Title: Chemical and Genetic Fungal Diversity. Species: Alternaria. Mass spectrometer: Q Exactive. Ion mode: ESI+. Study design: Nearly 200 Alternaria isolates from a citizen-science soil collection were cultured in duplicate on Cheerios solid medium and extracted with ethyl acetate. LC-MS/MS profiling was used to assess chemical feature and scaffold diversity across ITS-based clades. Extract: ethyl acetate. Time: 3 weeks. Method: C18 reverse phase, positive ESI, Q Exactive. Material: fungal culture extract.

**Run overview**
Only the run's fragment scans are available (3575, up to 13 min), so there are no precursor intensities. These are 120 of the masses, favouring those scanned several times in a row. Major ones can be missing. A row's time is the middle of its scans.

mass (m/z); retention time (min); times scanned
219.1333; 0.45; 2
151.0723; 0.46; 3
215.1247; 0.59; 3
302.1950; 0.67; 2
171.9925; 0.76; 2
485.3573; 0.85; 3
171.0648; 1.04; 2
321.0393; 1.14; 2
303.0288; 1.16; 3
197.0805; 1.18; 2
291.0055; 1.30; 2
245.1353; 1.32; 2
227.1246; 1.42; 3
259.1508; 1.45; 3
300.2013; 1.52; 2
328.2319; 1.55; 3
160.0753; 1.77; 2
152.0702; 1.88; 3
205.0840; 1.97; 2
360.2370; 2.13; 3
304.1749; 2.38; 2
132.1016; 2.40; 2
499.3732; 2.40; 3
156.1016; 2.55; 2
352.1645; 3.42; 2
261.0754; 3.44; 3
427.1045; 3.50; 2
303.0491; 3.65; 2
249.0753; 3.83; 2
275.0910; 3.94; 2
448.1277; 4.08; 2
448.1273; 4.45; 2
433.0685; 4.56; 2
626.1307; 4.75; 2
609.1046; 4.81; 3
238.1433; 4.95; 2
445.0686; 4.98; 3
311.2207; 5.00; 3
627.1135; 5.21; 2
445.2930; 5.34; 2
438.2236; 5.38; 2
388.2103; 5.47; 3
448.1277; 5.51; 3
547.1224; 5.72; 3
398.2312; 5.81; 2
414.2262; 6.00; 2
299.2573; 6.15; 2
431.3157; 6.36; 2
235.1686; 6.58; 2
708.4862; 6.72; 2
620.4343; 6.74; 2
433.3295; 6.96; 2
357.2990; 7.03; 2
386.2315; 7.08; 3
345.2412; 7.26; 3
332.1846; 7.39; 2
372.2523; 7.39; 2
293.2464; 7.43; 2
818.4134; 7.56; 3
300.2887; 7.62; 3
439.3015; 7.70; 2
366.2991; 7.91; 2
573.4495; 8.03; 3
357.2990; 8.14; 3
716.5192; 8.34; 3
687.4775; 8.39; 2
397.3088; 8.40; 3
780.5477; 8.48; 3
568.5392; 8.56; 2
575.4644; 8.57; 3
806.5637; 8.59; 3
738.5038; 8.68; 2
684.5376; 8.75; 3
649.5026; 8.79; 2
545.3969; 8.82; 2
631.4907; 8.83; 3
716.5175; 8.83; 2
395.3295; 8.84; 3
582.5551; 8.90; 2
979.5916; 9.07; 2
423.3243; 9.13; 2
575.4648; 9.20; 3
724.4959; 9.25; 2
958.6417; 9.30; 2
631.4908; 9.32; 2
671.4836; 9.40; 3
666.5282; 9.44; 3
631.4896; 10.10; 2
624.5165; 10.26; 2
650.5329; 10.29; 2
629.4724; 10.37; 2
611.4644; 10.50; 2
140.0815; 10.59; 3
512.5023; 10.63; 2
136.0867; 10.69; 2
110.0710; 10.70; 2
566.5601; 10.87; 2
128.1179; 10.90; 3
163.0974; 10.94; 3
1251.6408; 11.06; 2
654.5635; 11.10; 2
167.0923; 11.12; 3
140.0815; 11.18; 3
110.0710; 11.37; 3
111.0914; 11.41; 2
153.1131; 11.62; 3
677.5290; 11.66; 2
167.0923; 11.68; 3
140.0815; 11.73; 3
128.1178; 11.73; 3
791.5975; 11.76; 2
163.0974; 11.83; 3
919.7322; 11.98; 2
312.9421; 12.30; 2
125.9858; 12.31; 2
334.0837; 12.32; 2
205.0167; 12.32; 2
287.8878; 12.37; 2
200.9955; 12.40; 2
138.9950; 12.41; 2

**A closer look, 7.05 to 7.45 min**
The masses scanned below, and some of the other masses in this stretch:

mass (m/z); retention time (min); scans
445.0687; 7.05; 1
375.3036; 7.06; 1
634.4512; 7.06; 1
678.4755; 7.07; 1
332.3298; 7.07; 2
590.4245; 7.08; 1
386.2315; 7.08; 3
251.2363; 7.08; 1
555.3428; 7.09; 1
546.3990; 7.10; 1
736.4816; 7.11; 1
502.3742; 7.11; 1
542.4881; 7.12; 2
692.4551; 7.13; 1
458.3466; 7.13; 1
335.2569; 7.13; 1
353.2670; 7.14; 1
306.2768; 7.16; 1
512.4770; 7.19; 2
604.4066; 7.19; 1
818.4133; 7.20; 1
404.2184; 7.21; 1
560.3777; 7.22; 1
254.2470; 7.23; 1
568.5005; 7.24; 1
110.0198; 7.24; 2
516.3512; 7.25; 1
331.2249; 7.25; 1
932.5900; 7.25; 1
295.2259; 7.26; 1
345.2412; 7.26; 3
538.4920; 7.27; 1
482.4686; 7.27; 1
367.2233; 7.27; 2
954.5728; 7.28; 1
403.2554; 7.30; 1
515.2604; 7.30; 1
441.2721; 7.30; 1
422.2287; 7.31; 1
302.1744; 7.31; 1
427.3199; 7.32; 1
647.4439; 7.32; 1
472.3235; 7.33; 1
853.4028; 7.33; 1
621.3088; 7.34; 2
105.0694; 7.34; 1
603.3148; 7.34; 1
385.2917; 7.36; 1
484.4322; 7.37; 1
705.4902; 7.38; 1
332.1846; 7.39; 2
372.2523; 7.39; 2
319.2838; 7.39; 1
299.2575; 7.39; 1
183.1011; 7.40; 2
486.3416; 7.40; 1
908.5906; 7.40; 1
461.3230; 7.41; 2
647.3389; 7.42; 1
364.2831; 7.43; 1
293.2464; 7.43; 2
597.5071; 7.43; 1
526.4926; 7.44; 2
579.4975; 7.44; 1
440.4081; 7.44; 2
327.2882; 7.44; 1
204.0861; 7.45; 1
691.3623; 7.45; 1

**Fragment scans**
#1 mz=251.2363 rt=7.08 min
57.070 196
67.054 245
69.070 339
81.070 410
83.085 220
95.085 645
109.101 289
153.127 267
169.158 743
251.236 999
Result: Ion C17H31O+, likely [M+H]+ of C17H30O; structure open.
Peaks:
  251.236 precursor
  169.158 C11H21O+ (loss of C6H10)
  153.127 C10H17O+ (loss of C7H14)
  109.101 C8H13+ (loss of C9H18O)
  95.085 C7H11+ (loss of C10H20O)
  83.085 C6H11+ (loss of C11H20O)
  81.070 C6H9+ (loss of C11H22O)
  69.070 C5H9+ (loss of C12H22O)
  67.054 C5H7+ (loss of C12H24O)
  57.070 C4H9+ (loss of C13H22O)
Structure candidates for C17H30O [M+H]+, most likely first:
  CCCCCCCCC(=O)C=CC1CCCCC1 (in silico) (11%)
  other (89%)

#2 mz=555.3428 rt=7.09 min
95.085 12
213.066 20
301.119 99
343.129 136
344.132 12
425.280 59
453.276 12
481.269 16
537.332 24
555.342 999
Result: Ion C27H52N2NaO6S+, likely [M+Na]+ of C27H52N2O6S; structure open. Likely class: Fatty Acyls.
Peaks:
  555.342 precursor
  537.332 C27H50N2NaO5S+ (loss of H2O)
  481.269 C23H42N2NaO5S+ (loss of C4H10O)
  425.280 C21H42N2NaO3S+ (loss of C6H10O3)
  343.129 C13H24N2NaO5S+
  95.085 C7H11+
Structure candidates for C27H52N2O6S [M+Na]+, most likely first:
  CCCCCCCCCCCCCC(O)CC(=O)SCCNC(=O)CCNC(=O)C(O)C(C)(C)CO (in silico) (9%)
  CC(C)CCCCCCCCCCC(O)CC(=O)SCCNC(=O)CCNC(=O)C(O)C(C)(C)CO (in silico) (3%)
  other (88%)

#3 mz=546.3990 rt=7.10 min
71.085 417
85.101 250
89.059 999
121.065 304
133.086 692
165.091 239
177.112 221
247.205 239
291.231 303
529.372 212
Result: Ion formula C29H56NO8+; adduct and structure open.
Peaks:
  529.372 C29H53O8+ (loss of NH3)
  291.231 C19H31O2+
  247.205 C17H27O+
  165.091 C10H13O2+
  121.065 C8H9O+
  85.101 C6H13+
  71.085 C5H11+

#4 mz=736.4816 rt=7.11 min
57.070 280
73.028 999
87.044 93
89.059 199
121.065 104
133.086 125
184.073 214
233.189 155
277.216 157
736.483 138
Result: Ion C37H70NO13+, likely [M+NH4]+ of C37H66O13; structure open.
Peaks:
  736.483 precursor
  277.216 C18H29O2+
  233.189 C16H25O+
  133.086 C6H13O3+
  121.065 C8H9O+
  89.059 C4H9O2+
  87.044 C4H7O2+
  73.028 C3H5O2+
  57.070 C4H9+
Structure candidates for C37H66O13 [M+NH4]+, most likely first:
  CC(C)(C)CC(C)(C)c1ccc(OCCOCCOCCOCCOCCOCCOCCOCCOCCOCCOCCOC=O)cc1 (in silico) (13%)
  CCCCCCCCc1ccc(OCCOCCOCCOCCOCCOCCOCCOCCOCCOCCOCC(=O)OC)cc1 (3%)
  other (84%)

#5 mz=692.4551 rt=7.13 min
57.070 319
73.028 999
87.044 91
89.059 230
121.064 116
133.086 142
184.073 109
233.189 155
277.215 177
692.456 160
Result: Ion C35H66NO12+, likely [M+NH4]+ of C35H62O12; structure open.
Peaks:
  692.456 precursor
  277.215 C18H29O2+
  233.189 C16H25O+
  133.086 C6H13O3+
  121.064 C8H9O+
  89.059 C4H9O2+
  87.044 C4H7O2+
  73.028 C3H5O2+
  57.070 C4H9+
Structure candidates for C35H62O12 [M+NH4]+, most likely first:
  CC(C)(C)CC(C)(C)c1ccc(OCCOCCOCCOCCOCCOCCOCCOCCOCCOCCOC=O)cc1 (in silico) (15%)
  other (85%)

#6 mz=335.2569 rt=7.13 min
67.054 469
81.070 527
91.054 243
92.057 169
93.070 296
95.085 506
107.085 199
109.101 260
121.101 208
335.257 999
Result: Tentatively the lipid MG 18:3 (C21H36O4, [M+H-H2O]+).
Peaks:
  335.257 precursor
  109.101 C8H13+
  107.085 C8H11+
  95.085 C7H11+
  93.070 C7H9+
  91.054 C7H7+
  81.070 C6H9+
  67.054 C5H7+

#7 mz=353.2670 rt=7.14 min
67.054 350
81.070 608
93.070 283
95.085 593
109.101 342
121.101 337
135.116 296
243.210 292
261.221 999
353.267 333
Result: Lipid MG 18:3 (C21H36O4, [M+H]+); chains and positions are not fixed.
Peaks:
  353.267 precursor
  261.221 C18H29O+ (loss of C3H8O3)
  243.210 C18H27+
  135.116 C10H15+
  109.101 C8H13+
  95.085 C7H11+
  93.070 C7H9+
  81.070 C6H9+
  67.054 C5H7+

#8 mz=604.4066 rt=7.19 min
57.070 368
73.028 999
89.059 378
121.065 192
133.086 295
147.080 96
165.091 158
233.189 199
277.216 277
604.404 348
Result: Ion C31H58NO10+, likely [M+NH4]+ of C31H54O10; structure open.
Peaks:
  604.404 precursor
  277.216 C18H29O2+
  233.189 C16H25O+
  165.091 C10H13O2+
  147.080 C10H11O+
  133.086 C6H13O3+
  121.065 C8H9O+
  89.059 C4H9O2+
  73.028 C3H5O2+
  57.070 C4H9+
Structure candidates for C31H54O10 [M+NH4]+, most likely first:
  CC(C)(C)CC(C)(C)c1ccc(OCCOCCOCCOCCOCCOCCOCCOCCOC=O)cc1 (in silico) (17%)
  other (83%)

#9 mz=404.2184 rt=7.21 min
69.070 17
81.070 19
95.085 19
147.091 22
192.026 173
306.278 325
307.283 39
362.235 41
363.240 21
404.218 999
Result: Ion formula C24H31NNaO3+; adduct and structure open. This ion alone may not settle the call.

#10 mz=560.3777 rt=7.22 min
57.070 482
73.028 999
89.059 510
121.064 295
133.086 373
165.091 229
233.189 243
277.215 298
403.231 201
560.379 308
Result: Ion C29H54NO9+, likely [M+NH4]+ of C29H50O9; structure open.
Peaks:
  560.379 precursor
  403.231 C20H35O8+ (loss of C9H19NO)
  277.215 C18H29O2+
  233.189 C16H25O+
  165.091 C10H13O2+
  133.086 C6H13O3+
  121.064 C8H9O+
  89.059 C4H9O2+
  73.028 C3H5O2+
  57.070 C4H9+
Structure candidates for C29H50O9 [M+NH4]+, most likely first:
  CC(C)(C)CC(C)(C)c1ccc(OCCOCCOCCOCCOCCOCCOCCOC=O)cc1 (in silico) (16%)
  other (84%)

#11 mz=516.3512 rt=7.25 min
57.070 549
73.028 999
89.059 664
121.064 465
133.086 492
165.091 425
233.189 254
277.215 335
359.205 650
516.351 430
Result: Ion C27H50NO8+, likely [M+NH4]+ of C27H46O8; structure open.
Peaks:
  516.351 precursor
  359.205 C18H31O7+ (loss of C9H19NO)
  277.215 C18H29O2+
  233.189 C16H25O+
  165.091 C10H13O2+
  121.064 C8H9O+
  73.028 C3H5O2+
  57.070 C4H9+
Structure candidates for C27H46O8 [M+NH4]+, most likely first:
  CC(C)(C)CC(C)(C)c1ccc(OCCOCCOCCOCCOCCOCCOC=O)cc1 (in silico) (16%)
  other (84%)

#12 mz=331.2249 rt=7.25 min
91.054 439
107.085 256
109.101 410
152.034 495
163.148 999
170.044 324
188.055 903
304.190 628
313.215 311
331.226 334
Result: Ion formula C21H31O3+; adduct and structure open.
Peaks:
  331.226 precursor
  313.215 C21H29O2+ (loss of H2O)
  163.148 C12H19+ (loss of C9H12O3)
  109.101 C8H13+
  107.085 C8H11+
  91.054 C7H7+

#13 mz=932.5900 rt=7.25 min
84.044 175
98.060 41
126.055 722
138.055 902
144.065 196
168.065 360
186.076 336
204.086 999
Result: Fragments with one fitting formula: 168.065 C8H10NO3+, 144.065 C6H10NO3+, 138.055 C7H8NO2+, 126.055 C6H8NO2+, 84.044 C4H6NO+. Commonly read as 84.044 (glutamate or glutamine fragment), though other structures fit. No formula scored well. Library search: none.

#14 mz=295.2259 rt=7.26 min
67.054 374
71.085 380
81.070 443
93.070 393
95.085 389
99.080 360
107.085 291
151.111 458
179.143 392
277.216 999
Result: Tentatively the lipid FA 18:3;O (C18H30O3, [M+H]+).
Peaks:
  277.216 C18H29O2+ (loss of H2O)
  179.143 C12H19O+ (loss of C6H12O2)
  151.111 C10H15O+ (loss of C8H16O2)
  107.085 C8H11+ (loss of C10H20O3)
  99.080 C6H11O+ (loss of C12H20O2)
  95.085 C7H11+
  93.070 C7H9+
  81.070 C6H9+
  71.085 C5H11+
  67.054 C5H7+

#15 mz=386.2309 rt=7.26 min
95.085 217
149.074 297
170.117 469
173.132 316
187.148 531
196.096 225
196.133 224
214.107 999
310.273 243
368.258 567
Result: Ion C23H32NO4+, likely [M+H]+ of C23H31NO4; structure open.
Peaks:
  214.107 C10H16NO4+ (loss of C13H16)
  196.133 C11H18NO2+ (loss of C12H14O2)
  196.096 C10H14NO3+ (loss of C13H18O)
  187.148 C14H19+ (loss of C9H13NO4)
  173.132 C13H17+
  170.117 C9H16NO2+
  95.085 C7H11+

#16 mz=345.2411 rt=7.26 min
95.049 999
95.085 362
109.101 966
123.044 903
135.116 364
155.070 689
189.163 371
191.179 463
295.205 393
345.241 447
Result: Ion formula C22H33O3+; adduct and structure open.
Peaks:
  345.241 precursor
  295.205 C21H27O+
  191.179 C14H23+ (loss of C8H10O3)
  189.163 C14H21+ (loss of C8H12O3)
  155.070 C8H11O3+ (loss of C14H22)
  135.116 C10H15+
  123.044 C7H7O2+
  109.101 C8H13+
  95.085 C7H11+
  95.049 C6H7O+

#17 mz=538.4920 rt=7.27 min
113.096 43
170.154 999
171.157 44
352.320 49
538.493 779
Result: Ion C32H64N3O3+, likely [M+H]+ of C32H63N3O3; structure open.
Peaks:
  538.493 precursor
  352.320 C22H42NO2+ (loss of C10H22N2O)
  170.154 C10H20NO+
  113.096 C7H13O+

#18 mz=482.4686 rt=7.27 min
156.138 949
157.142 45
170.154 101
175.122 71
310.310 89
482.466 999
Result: Ion formula probably C29H60N3O2+.
Peaks:
  482.466 precursor
  310.310 C20H40NO+ (loss of C9H20N2O)
  175.122 C11H15N2+
  170.154 C10H20NO+
  156.138 C9H18NO+

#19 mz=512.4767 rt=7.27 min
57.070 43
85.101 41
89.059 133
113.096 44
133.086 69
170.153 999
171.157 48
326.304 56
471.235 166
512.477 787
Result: Ion formula probably C30H62N3O3+.
Peaks:
  512.477 precursor
  326.304 C20H40NO2+ (loss of C10H22N2O)
  170.153 C10H20NO+
  113.096 C7H13O+
  85.101 C6H13+
  57.070 C4H9+

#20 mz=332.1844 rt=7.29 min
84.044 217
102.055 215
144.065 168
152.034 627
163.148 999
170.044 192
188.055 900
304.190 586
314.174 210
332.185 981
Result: Ion formula C19H26NO4+; adduct and structure open.
Peaks:
  332.185 precursor
  314.174 C19H24NO3+ (loss of H2O)
  304.190 C18H26NO3+ (loss of CO)
  170.044 C7H8NO4+ (loss of C12H18)
  163.148 C12H19+ (loss of C7H7NO4)
  152.034 C7H6NO3+ (loss of C12H20O)
  144.065 C6H10NO3+ (loss of C13H16O)
  102.055 C4H8NO2+
  84.044 C4H6NO+

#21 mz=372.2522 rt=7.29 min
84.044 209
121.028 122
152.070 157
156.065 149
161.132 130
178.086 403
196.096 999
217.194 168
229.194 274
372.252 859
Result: Ion C23H34NO3+, likely [M+H]+ of C23H33NO3; structure open.
Peaks:
  372.252 precursor
  229.194 C17H25+ (loss of C6H9NO3)
  217.194 C16H25+ (loss of C7H9NO3)
  196.096 C10H14NO3+ (loss of C13H20)
  178.086 C10H12NO2+ (loss of C13H22O)
  161.132 C12H17+
  156.065 C7H10NO3+
  152.070 C8H10NO2+
  121.028 C7H5O2+
  84.044 C4H6NO+

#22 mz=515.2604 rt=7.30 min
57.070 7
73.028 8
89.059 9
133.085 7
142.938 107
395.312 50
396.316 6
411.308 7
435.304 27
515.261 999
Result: Precursor loses SO3 to 435.304. Fragments with one fitting formula: 133.085 C6H13O3+, 89.059 C4H9O2+, 73.028 C3H5O2+, 57.070 C4H9+. No formula scored well. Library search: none.

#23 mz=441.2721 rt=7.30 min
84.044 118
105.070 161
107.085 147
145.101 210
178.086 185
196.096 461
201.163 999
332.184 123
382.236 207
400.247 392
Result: Ion formula probably C26H37N2O4+. This ion alone may not settle the call.
Peaks:
  400.247 C24H34NO4+ (loss of C2H3N)
  382.236 C24H32NO3+ (loss of C2H5NO)
  332.184 C19H26NO4+ (loss of C7H11N)
  201.163 C15H21+
  196.096 C10H14NO3+
  178.086 C10H12NO2+
  145.101 C11H13+
  107.085 C8H11+
  105.070 C8H9+
  84.044 C4H6NO+

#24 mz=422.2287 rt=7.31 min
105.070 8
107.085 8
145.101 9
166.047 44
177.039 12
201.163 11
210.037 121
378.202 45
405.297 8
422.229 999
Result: Ion formula probably C24H33NNaO4+.

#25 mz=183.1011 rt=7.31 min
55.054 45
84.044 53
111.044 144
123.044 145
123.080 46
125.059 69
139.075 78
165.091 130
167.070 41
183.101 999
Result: Ion C10H15O3+, likely [M+H]+ of C10H14O3; structure open.
Peaks:
  183.101 precursor
  167.070 C9H11O3+ (loss of CH4)
  165.091 C10H13O2+ (loss of H2O)
  139.075 C8H11O2+ (loss of C2H4O)
  125.059 C7H9O2+ (loss of C3H6O)
  123.080 C8H11O+ (loss of C2H4O2)
  123.044 C7H7O2+ (loss of C3H8O)
  111.044 C6H7O2+ (loss of C4H8O)
  55.054 C4H7+ (loss of C6H8O3)

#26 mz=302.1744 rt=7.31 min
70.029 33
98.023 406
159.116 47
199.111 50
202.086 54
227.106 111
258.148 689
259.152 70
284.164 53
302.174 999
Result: Ion C18H24NO3+, likely [M+H]+ of C18H23NO3; structure open.
Peaks:
  302.174 precursor
  284.164 C18H22NO2+ (loss of H2O)
  258.148 C16H20NO2+ (loss of C2H4O)
  227.106 C15H15O2+ (loss of C3H9NO)
  202.086 C12H12NO2+ (loss of C6H12O)
  199.111 C14H15O+ (loss of C4H9NO2)
  159.116 C12H15+ (loss of C6H9NO3)
  98.023 C4H4NO2+
  70.029 C3H4NO+

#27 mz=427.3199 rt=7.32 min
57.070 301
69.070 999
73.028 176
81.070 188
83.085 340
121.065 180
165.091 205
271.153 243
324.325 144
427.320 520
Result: Ion formula C28H43O3+; adduct and structure open.
Peaks:
  427.320 precursor
  165.091 C10H13O2+
  121.065 C8H9O+
  83.085 C6H11+
  81.070 C6H9+
  73.028 C3H5O2+
  69.070 C5H9+
  57.070 C4H9+

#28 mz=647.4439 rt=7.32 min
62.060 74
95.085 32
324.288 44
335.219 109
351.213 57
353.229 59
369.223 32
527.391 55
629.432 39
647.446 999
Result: Fragments with one fitting formula: 95.085 C7H11+, 62.060 C2H8NO+. No formula scored well. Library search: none.

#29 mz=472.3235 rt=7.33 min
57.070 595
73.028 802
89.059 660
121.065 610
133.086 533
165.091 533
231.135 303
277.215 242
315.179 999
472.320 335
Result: Ion C25H46NO7+, likely [M+NH4]+ of C25H42O7; structure open.
Peaks:
  315.179 C16H27O6+ (loss of C9H19NO)
  277.215 C18H29O2+ (loss of C7H17NO5)
  165.091 C10H13O2+
  121.065 C8H9O+
  73.028 C3H5O2+
  57.070 C4H9+

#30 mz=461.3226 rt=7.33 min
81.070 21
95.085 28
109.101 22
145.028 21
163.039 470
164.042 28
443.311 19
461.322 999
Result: Fragments with one fitting formula: 95.085 C7H11+. Ranked ion formulas (unconfirmed): C26H46NaO5+, score 0.14. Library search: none.

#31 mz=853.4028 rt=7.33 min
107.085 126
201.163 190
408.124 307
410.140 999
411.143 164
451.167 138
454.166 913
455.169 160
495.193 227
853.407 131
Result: Fragments with one fitting formula: 107.085 C8H11+. No formula scored well. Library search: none.

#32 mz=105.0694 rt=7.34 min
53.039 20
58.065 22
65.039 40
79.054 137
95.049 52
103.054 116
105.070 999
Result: Ion formula C8H9+; adduct and structure open.
Peaks:
  105.070 precursor
  79.054 C6H7+ (loss of C2H2)
  65.039 C5H5+ (loss of C3H4)
  53.039 C4H5+ (loss of C4H4)

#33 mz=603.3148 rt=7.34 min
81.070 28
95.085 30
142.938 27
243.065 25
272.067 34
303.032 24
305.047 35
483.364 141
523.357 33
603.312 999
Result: Fragments with one fitting formula: 95.085 C7H11+, 81.070 C6H9+. No formula scored well. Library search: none.

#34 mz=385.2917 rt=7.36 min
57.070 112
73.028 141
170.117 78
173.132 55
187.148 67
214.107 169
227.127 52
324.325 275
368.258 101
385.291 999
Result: Ion formula C20H42NaO5+; adduct and structure open. This ion alone may not settle the call.

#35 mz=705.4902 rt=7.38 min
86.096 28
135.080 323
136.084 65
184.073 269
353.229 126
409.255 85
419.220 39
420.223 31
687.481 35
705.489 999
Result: Precursor loses H2O to 687.481. Fragments with one fitting formula: 135.080 C9H11O+, 86.096 C5H12N+. No formula scored well. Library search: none.

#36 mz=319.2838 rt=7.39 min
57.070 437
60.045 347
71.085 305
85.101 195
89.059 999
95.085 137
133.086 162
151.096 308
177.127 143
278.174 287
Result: Tentatively Triethylene Glycol Monododecyl Ether, CCCCCCCCCCCCOCCOCCOCCO or a related isomer (C18H38O4, [M+H]+).
Peaks:
  151.096 C6H15O4+ (loss of C12H24)
  95.085 C7H11+
  85.101 C6H13+
  71.085 C5H11+
  57.070 C4H9+

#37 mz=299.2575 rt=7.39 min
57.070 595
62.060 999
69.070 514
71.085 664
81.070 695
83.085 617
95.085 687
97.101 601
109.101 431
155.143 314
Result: Ion C18H35O3+, likely [M+H]+ of C18H34O3; structure open.
Peaks:
  155.143 C10H19O+ (loss of C8H16O2)
  109.101 C8H13+ (loss of C10H22O3)
  97.101 C7H13+
  95.085 C7H11+
  83.085 C6H11+
  81.070 C6H9+
  71.085 C5H11+
  69.070 C5H9+
  57.070 C4H9+
Structure candidates for C18H34O3 [M+H]+, most likely first:
  9-Oxooctadecanoic acid, CCCCCCCCCC(=O)CCCCCCCC(=O)O (46%)
  10-Oxooctadecanoic acid, CCCCCCCCC(=O)CCCCCCCCC(=O)O (5%)
  FA 18:1+1O, CCCCCCCCC1OC1CCCCCCCC(=O)O (4%)
  other (45%)

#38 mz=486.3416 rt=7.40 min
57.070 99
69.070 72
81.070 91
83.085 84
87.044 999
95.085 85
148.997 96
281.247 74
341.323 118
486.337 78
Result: Ion formula probably C26H48NO7+.
Peaks:
  486.337 precursor
  281.247 C18H33O2+
  95.085 C7H11+
  87.044 C4H7O2+
  83.085 C6H11+
  81.070 C6H9+
  69.070 C5H9+
  57.070 C4H9+

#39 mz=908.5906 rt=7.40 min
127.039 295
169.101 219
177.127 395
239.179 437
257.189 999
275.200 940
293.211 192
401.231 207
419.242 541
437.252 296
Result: Fragments with one fitting formula: 169.101 C13H13+, 127.039 C6H7O3+. No formula scored well. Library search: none.

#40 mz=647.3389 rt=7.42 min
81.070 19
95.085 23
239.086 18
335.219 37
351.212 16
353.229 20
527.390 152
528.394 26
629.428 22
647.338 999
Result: Fragments with one fitting formula: 95.085 C7H11+, 81.070 C6H9+. No formula scored well. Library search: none.

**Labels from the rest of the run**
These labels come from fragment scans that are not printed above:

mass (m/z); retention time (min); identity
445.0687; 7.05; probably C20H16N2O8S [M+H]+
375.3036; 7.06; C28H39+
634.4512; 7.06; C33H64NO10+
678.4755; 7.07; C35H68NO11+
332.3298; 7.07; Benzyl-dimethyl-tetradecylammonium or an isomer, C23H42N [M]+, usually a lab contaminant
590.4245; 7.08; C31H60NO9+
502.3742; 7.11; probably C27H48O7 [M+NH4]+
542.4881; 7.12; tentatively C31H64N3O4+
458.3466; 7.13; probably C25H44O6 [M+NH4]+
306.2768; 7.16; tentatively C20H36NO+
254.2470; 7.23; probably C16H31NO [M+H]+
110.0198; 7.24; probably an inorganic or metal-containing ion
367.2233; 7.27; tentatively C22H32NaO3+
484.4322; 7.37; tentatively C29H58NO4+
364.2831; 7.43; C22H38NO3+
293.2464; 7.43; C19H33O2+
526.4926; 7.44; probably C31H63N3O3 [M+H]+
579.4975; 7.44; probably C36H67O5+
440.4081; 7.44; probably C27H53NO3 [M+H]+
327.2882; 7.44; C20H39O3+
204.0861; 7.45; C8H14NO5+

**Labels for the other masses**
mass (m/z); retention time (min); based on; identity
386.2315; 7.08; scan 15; probably C23H31NO4 [M+H]+
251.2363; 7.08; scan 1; probably C17H30O [M+H]+
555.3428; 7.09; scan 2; probably C27H52N2O6S [M+Na]+
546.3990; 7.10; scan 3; C29H56NO8+
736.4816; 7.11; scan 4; probably C37H66O13 [M+NH4]+
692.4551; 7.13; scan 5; probably C35H62O12 [M+NH4]+
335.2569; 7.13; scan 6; tentatively MG 18:3, C21H36O4 [M+H-H2O]+
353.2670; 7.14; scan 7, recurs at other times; MG 18:3, C21H36O4 [M+H]+ (perhaps background, or a peak's tail)
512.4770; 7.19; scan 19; tentatively C30H62N3O3+
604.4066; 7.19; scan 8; probably C31H54O10 [M+NH4]+
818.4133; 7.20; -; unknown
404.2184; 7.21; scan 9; probably C24H31NNaO3+
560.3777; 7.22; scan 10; probably C29H50O9 [M+NH4]+
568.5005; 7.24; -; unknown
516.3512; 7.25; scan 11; probably C27H46O8 [M+NH4]+
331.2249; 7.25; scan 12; C21H31O3+
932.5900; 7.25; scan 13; unknown
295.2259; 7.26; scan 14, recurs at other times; tentatively FA 18:3;O, C18H30O3 [M+H]+ (perhaps background, or a peak's tail)
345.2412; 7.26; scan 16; C22H33O3+
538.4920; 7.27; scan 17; probably C32H63N3O3 [M+H]+
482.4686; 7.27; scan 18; tentatively C29H60N3O2+
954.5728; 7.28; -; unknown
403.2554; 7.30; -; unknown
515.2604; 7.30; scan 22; unknown
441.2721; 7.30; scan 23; tentatively C26H37N2O4+
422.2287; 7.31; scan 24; tentatively C24H33NNaO4+
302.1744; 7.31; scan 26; probably C18H23NO3 [M+H]+
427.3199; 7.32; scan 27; C28H43O3+
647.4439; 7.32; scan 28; unknown
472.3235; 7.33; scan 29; probably C25H42O7 [M+NH4]+
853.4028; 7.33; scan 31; unknown
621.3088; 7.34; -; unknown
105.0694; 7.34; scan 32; C8H9+
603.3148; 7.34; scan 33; unknown
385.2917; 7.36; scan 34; probably C20H42NaO5+
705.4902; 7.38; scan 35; unknown
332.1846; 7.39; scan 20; C19H26NO4+
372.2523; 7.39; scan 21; probably C23H33NO3 [M+H]+
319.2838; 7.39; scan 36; tentatively Triethylene Glycol Monododecyl Ether or an isomer, C18H38O4 [M+H]+, usually a lab contaminant
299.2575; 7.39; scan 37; probably C18H34O3 [M+H]+
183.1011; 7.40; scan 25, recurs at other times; probably C10H14O3 [M+H]+ (perhaps background, or a peak's tail)
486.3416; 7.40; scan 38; tentatively C26H48NO7+
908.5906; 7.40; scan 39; unknown
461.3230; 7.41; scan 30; unknown
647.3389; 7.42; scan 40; unknown
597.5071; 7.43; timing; probably [2M+H]+ of the molecule that gives 299.2575 (C18H34O3)
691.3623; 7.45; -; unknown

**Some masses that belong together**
- At 7.39 min, 2 masses probably come from one molecule, C18H34O3: 299.2575 [M+H]+ and 597.5071 [2M+H]+.